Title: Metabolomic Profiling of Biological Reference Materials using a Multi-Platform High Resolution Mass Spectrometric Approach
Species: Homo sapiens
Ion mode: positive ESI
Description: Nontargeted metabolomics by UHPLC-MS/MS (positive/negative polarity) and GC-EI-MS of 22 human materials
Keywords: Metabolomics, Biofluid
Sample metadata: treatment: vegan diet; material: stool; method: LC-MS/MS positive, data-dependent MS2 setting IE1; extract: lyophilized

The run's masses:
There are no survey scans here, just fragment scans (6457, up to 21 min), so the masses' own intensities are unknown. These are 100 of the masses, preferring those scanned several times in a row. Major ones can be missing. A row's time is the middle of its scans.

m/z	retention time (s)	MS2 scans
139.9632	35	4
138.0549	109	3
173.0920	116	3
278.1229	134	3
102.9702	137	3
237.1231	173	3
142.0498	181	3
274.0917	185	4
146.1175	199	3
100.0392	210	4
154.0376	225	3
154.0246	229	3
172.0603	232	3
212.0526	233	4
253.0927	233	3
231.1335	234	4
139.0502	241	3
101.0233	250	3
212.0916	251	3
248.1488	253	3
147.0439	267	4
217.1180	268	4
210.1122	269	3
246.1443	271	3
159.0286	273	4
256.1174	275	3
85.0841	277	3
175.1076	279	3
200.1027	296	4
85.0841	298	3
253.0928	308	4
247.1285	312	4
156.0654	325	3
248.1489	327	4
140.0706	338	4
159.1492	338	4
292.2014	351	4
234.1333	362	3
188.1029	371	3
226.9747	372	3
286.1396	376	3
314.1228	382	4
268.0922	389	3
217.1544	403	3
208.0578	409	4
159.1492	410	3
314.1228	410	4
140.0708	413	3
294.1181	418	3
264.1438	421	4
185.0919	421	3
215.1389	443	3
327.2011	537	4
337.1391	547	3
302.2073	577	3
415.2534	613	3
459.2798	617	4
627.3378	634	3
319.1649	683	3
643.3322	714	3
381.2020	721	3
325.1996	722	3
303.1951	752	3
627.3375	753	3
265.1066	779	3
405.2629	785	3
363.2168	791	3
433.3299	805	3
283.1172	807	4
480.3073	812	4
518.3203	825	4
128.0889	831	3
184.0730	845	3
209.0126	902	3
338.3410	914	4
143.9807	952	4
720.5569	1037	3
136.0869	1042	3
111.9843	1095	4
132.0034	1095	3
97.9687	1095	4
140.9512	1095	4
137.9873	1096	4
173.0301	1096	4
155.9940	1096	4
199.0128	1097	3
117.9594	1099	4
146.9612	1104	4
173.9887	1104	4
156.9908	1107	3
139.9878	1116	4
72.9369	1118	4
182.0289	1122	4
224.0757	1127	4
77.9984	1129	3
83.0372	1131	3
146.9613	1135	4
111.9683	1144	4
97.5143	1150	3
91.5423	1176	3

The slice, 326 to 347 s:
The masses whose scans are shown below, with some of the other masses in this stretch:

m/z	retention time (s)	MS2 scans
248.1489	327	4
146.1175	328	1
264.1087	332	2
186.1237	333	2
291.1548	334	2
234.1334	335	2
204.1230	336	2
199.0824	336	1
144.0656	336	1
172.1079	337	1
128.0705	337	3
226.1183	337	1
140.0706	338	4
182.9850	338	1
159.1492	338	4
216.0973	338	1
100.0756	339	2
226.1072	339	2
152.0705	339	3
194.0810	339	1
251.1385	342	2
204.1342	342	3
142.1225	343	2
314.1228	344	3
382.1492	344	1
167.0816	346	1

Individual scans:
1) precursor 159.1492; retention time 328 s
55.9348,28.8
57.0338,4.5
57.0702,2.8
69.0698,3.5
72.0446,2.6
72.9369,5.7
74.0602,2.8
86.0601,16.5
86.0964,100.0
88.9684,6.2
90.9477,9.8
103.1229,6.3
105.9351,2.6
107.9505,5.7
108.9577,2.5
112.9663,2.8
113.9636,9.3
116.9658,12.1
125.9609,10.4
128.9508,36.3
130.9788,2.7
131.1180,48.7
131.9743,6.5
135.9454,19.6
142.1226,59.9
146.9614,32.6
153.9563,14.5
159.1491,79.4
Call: Likely C3:0 Cadaverine, CCC(=O)NCCCCCN (C8H18N2O, [M+H]+).
Candidates for C8H18N2O [M+H]+, with the chance of each: C3:0 Cadaverine, CCC(=O)NCCCCCN (0.83); something else (0.17)
Assigned peaks: 159.1491 = C8H19N2O+ (precursor); 142.1226 = C8H16NO+ (loss of NH3); 131.1180 = C6H15N2O+ (loss of C2H4); 103.1229 = C5H15N2+ (loss of C3H4O); 86.0964 = C5H12N+ (loss of C3H7NO); 86.0601 = C4H8NO+ (loss of C4H11N); 57.0338 = C3H5O+

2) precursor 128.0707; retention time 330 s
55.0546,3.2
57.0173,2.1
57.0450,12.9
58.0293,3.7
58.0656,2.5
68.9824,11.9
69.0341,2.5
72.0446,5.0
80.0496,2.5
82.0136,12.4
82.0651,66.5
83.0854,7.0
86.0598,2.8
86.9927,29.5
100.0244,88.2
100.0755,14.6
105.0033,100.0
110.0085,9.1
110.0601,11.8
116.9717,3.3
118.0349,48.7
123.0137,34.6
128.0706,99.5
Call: Ion formula probably C6H10NO2+.

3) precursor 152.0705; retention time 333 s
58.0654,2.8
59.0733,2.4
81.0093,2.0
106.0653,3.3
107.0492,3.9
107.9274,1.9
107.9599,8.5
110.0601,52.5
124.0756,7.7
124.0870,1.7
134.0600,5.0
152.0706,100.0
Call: Ion formula C8H10NO2+; adduct and structure open.
Assigned peaks: 152.0706 = C8H10NO2+ (precursor); 134.0600 = C8H8NO+ (loss of H2O); 124.0756 = C7H10NO+ (loss of CO); 110.0601 = C6H8NO+ (loss of C2H2O); 107.0492 = C7H7O+ (loss of CH3NO); 106.0653 = C7H8N+ (loss of CH2O2)

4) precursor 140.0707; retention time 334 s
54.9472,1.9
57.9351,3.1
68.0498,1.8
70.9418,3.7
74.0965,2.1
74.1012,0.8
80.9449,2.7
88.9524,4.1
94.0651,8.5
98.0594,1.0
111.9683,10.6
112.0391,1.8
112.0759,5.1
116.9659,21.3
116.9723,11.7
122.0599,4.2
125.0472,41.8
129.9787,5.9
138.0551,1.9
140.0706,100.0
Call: Likely formula C7H9NO2 ([M+H]+, ion C7H10NO2+).
Assigned peaks: 140.0706 = C7H10NO2+ (precursor); 125.0472 = C6H7NO2+•; 122.0599 = C7H8NO+ (loss of H2O); 112.0759 = C6H10NO+ (loss of CO); 112.0391 = C5H6NO2+ (loss of C2H4); 94.0651 = C6H8N+ (loss of CH2O2); 68.0498 = C4H6N+ (loss of C3H4O2)

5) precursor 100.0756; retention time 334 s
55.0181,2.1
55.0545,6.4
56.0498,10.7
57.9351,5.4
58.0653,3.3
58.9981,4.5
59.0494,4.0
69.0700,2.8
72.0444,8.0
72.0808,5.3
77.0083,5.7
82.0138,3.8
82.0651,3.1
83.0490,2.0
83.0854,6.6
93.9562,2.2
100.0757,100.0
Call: Ion formula C5H10NO+; adduct and structure open.
Assigned peaks: 100.0757 = C5H10NO+ (precursor); 83.0490 = C5H7O+ (loss of NH3); 82.0651 = C5H8N+ (loss of H2O); 72.0808 = C4H10N+ (loss of CO); 72.0444 = C3H6NO+ (loss of C2H4); 59.0494 = C3H7O+ (loss of C2H3N); 58.0653 = C3H8N+ (loss of C2H2O); 56.0498 = C3H6N+ (loss of C2H4O); 55.0545 = C4H7+ (loss of CH3NO); 55.0181 = C3H3O+ (loss of C2H7N)

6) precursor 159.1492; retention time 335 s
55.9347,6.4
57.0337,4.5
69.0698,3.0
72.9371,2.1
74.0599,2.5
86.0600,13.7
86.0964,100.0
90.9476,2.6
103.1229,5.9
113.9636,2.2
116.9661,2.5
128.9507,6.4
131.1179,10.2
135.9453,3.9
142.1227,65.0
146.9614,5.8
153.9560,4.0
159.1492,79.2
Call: Putatively C3:0 Cadaverine (C8H18N2O, [M+H]+): CCC(=O)NCCCCCN.
Assigned peaks: 159.1492 = C8H19N2O+ (precursor); 142.1227 = C8H16NO+ (loss of NH3); 103.1229 = C5H15N2+ (loss of C3H4O); 86.0964 = C5H12N+ (loss of C3H7NO); 86.0600 = C4H8NO+ (loss of C4H11N); 74.0599 = C3H8NO+ (loss of C5H11N); 69.0698 = C5H9+ (loss of C3H10N2O); 57.0337 = C3H5O+

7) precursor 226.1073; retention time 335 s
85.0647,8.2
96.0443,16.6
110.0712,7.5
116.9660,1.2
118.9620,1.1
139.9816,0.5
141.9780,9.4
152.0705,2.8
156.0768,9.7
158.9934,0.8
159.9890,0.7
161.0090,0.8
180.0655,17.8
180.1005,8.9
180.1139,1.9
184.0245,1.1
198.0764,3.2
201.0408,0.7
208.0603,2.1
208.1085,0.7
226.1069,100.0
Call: Ion formula probably C11H16NO4+. This spectrum alone may not be enough to confirm it.
Assigned peaks: 226.1069 = C11H16NO4+ (precursor); 198.0764 = C9H12NO4+ (loss of C2H4); 180.0655 = C9H10NO3+ (loss of C2H6O); 152.0705 = C8H10NO2+ (loss of C3H6O2); 96.0443 = C5H6NO+; 85.0647 = C5H9O+

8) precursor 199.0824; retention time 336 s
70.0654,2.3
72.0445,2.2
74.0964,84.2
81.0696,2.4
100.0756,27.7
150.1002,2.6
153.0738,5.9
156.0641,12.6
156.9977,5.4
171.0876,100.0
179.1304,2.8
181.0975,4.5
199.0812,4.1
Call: Likely formula C7H10N4O3 ([M+H]+, ion C7H11N4O3+).
Candidates for C7H10N4O3 [M+H]+, with the chance of each: 6-Amino-5-(N-methylformylamino)-1-methyluracil, CN(C=O)c1c(N)n(C)c(=O)[nH]c1=O (0.23); something else (0.77)
Assigned peaks: 199.0812 = C7H11N4O3+ (precursor); 171.0876 = C6H11N4O2+ (loss of CO); 156.0641 = C5H8N4O2+•; 100.0756 = C5H10NO+ (loss of C2HN3O2)

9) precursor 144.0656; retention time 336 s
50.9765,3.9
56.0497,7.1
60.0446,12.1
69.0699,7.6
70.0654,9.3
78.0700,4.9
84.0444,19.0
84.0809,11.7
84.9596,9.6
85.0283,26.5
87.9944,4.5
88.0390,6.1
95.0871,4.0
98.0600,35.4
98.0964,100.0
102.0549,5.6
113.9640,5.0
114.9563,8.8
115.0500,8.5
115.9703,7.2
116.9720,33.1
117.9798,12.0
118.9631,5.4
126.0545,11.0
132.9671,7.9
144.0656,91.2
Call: Ion formula C6H10NO3+; adduct and structure open.

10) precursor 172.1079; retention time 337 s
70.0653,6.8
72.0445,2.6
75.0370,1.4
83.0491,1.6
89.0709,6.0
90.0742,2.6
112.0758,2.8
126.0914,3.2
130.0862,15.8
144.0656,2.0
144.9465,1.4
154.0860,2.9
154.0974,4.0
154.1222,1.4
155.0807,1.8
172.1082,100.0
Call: Likely formula C7H13N3O2 ([M+H]+, ion C7H14N3O2+).
Candidates for C7H13N3O2 [M+H]+, with the chance of each: 2-(1-carbamimidoylpyrrolidin-2-yl)acetic acid, N=C(N)N1CCCC1CC(=O)O (0.25); something else (0.75)
Assigned peaks: 172.1082 = C7H14N3O2+ (precursor); 155.0807 = C7H11N2O2+ (loss of NH3); 154.0974 = C7H12N3O+ (loss of H2O); 130.0862 = C6H12NO2+ (loss of CH2N2); 112.0758 = C6H10NO+ (loss of CH4N2O); 89.0709 = C3H9N2O+ (loss of C4H5NO); 83.0491 = C5H7O+ (loss of C2H7N3O); 72.0445 = C3H6NO+; 70.0653 = C4H8N+

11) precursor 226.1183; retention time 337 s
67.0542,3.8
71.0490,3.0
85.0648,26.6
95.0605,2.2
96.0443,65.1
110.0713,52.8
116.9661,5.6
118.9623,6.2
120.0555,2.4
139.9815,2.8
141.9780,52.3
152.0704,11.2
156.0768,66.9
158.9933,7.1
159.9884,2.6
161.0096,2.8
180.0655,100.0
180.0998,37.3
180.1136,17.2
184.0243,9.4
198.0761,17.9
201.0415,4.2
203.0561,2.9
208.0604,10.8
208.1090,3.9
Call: Likely formula C10H15N3O3 ([M+H]+, ion C10H16N3O3+). Likely class: Carboxylic acids and derivatives.
Assigned peaks: 180.1136 = C9H14N3O+ (loss of CH2O2); 180.0655 = C9H10NO3+ (loss of CH6N2); 156.0768 = C6H10N3O2+ (loss of C4H6O); 152.0704 = C8H10NO2+ (loss of C2H6N2O); 110.0713 = C5H8N3+; 96.0443 = C5H6NO+; 85.0648 = C5H9O+

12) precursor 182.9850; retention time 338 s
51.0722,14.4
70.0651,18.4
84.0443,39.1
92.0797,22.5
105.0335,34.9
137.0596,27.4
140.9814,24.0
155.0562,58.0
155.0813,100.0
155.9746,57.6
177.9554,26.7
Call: Neutral losses: HCN to 155.9746.

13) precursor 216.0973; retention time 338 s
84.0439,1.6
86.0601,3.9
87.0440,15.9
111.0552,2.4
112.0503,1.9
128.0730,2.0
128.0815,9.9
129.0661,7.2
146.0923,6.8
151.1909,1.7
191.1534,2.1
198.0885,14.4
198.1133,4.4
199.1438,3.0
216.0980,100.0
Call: Ion formula probably C8H14N3O4+.
Assigned peaks: 216.0980 = C8H14N3O4+ (precursor); 146.0923 = C5H12N3O2+ (loss of C3H2O2); 129.0661 = C5H9N2O2+ (loss of C3H5NO2); 128.0815 = C5H10N3O+ (loss of C3H4O3); 112.0503 = C4H6N3O+; 111.0552 = C5H7N2O+; 87.0440 = C4H7O2+; 86.0601 = C4H8NO+; 84.0439 = C4H6NO+

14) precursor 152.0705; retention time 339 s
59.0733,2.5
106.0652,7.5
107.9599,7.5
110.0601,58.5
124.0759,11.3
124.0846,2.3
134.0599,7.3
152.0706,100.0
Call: Ion formula C8H10NO2+; adduct and structure open.
Assigned peaks: 152.0706 = C8H10NO2+ (precursor); 134.0599 = C8H8NO+ (loss of H2O); 124.0759 = C7H10NO+ (loss of CO); 110.0601 = C6H8NO+ (loss of C2H2O); 106.0652 = C7H8N+ (loss of CH2O2)

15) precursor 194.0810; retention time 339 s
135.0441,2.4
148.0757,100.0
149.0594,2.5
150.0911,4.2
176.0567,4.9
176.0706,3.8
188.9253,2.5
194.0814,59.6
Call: Ion formula C10H12NO3+; adduct and structure open.
Assigned peaks: 194.0814 = C10H12NO3+ (precursor); 150.0911 = C9H12NO+ (loss of CO2); 148.0757 = C9H10NO+ (loss of CH2O2)

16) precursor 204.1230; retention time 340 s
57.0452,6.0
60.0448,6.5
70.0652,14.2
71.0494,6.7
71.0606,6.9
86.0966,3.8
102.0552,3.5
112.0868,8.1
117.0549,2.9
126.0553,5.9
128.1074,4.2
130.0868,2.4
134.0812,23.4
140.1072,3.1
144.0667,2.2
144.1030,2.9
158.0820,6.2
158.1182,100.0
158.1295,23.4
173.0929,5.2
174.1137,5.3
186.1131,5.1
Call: Ion formula C9H18NO4+; adduct and structure open.
Assigned peaks: 186.1131 = C9H16NO3+ (loss of H2O); 158.1182 = C8H16NO2+ (loss of CH2O2); 158.0820 = C7H12NO3+ (loss of C2H6O); 134.0812 = C5H12NO3+ (loss of C4H6O); 128.1074 = C7H14NO+ (loss of C2H4O3); 126.0553 = C6H8NO2+; 71.0494 = C4H7O+; 70.0652 = C4H8N+; 60.0448 = C2H6NO+

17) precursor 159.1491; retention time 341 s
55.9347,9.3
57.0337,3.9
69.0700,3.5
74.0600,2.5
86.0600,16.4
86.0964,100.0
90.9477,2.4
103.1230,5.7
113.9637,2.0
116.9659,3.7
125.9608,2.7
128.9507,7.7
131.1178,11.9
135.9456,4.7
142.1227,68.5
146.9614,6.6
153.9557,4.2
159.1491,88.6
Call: Level 2: C3:0 Cadaverine | C8H18N2O | [M+H]+ | CCC(=O)NCCCCCN.
Assigned peaks: 159.1491 = C8H19N2O+ (precursor); 142.1227 = C8H16NO+ (loss of NH3); 103.1230 = C5H15N2+ (loss of C3H4O); 86.0964 = C5H12N+ (loss of C3H7NO); 86.0600 = C4H8NO+ (loss of C4H11N); 74.0600 = C3H8NO+ (loss of C5H11N); 69.0700 = C5H9+ (loss of C3H10N2O); 57.0337 = C3H5O+

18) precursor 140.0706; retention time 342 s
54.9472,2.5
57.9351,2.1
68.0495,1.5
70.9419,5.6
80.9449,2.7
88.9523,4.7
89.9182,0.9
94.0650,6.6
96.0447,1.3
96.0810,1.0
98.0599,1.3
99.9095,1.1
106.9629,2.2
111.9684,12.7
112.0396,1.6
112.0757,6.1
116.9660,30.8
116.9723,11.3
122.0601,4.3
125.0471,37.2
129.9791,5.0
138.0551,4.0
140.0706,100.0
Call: Likely formula C7H9NO2 ([M+H]+, ion C7H10NO2+).

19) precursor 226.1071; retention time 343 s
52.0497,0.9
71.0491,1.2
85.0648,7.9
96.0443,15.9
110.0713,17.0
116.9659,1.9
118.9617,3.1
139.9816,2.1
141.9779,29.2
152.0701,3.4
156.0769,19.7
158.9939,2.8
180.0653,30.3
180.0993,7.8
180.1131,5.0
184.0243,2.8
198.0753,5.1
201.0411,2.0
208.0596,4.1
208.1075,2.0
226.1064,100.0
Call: Ion formula probably C11H16NO4+. This spectrum alone may not be enough to confirm it.

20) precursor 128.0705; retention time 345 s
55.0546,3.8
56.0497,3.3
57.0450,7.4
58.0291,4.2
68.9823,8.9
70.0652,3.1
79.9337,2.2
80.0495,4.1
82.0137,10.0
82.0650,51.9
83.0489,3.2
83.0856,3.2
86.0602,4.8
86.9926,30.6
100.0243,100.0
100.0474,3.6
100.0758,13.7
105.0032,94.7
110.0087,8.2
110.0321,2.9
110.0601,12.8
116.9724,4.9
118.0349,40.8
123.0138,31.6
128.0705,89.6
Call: Ion formula C6H10NO2+; adduct and structure open.

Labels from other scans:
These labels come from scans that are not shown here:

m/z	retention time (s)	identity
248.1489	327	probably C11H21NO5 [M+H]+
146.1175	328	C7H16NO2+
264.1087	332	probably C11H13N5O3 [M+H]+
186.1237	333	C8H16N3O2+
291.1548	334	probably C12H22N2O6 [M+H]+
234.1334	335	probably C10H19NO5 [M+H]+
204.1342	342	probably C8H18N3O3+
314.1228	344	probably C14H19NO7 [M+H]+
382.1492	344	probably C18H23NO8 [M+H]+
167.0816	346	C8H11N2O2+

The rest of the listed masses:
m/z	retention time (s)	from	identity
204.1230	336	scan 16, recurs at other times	C9H18NO4+ (perhaps background, or a peak's tail)
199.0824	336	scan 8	probably C7H10N4O3 [M+H]+
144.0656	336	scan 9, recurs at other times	probably C6H10NO3+ (perhaps background, or a peak's tail)
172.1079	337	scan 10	probably C7H13N3O2 [M+H]+
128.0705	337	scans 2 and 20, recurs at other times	tentatively C6H10NO2+ (perhaps background, or a peak's tail)
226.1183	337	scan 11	probably C10H15N3O3 [M+H]+
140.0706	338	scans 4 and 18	probably C7H9NO2 [M+H]+
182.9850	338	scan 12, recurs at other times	unknown (perhaps background, or a peak's tail)
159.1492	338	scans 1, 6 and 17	likely C3:0 Cadaverine, C8H18N2O [M+H]+
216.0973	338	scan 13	tentatively C8H14N3O4+
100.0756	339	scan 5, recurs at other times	C5H10NO+ (perhaps background, or a peak's tail)
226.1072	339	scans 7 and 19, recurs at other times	tentatively C11H16NO4+ (perhaps background, or a peak's tail)
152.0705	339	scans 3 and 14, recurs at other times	C8H10NO2+ (perhaps background, or a peak's tail)
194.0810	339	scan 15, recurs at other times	C10H12NO3+ (perhaps background, or a peak's tail)
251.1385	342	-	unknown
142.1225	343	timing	probably [M+H-NH3]+ of the molecule that gives 159.1492 (likely C3:0 Cadaverine)

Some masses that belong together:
- At 338 s, 2 masses probably come from one molecule, likely C3:0 Cadaverine (C8H18N2O): 159.1492 [M+H]+ and 142.1225 [M+H-NH3]+.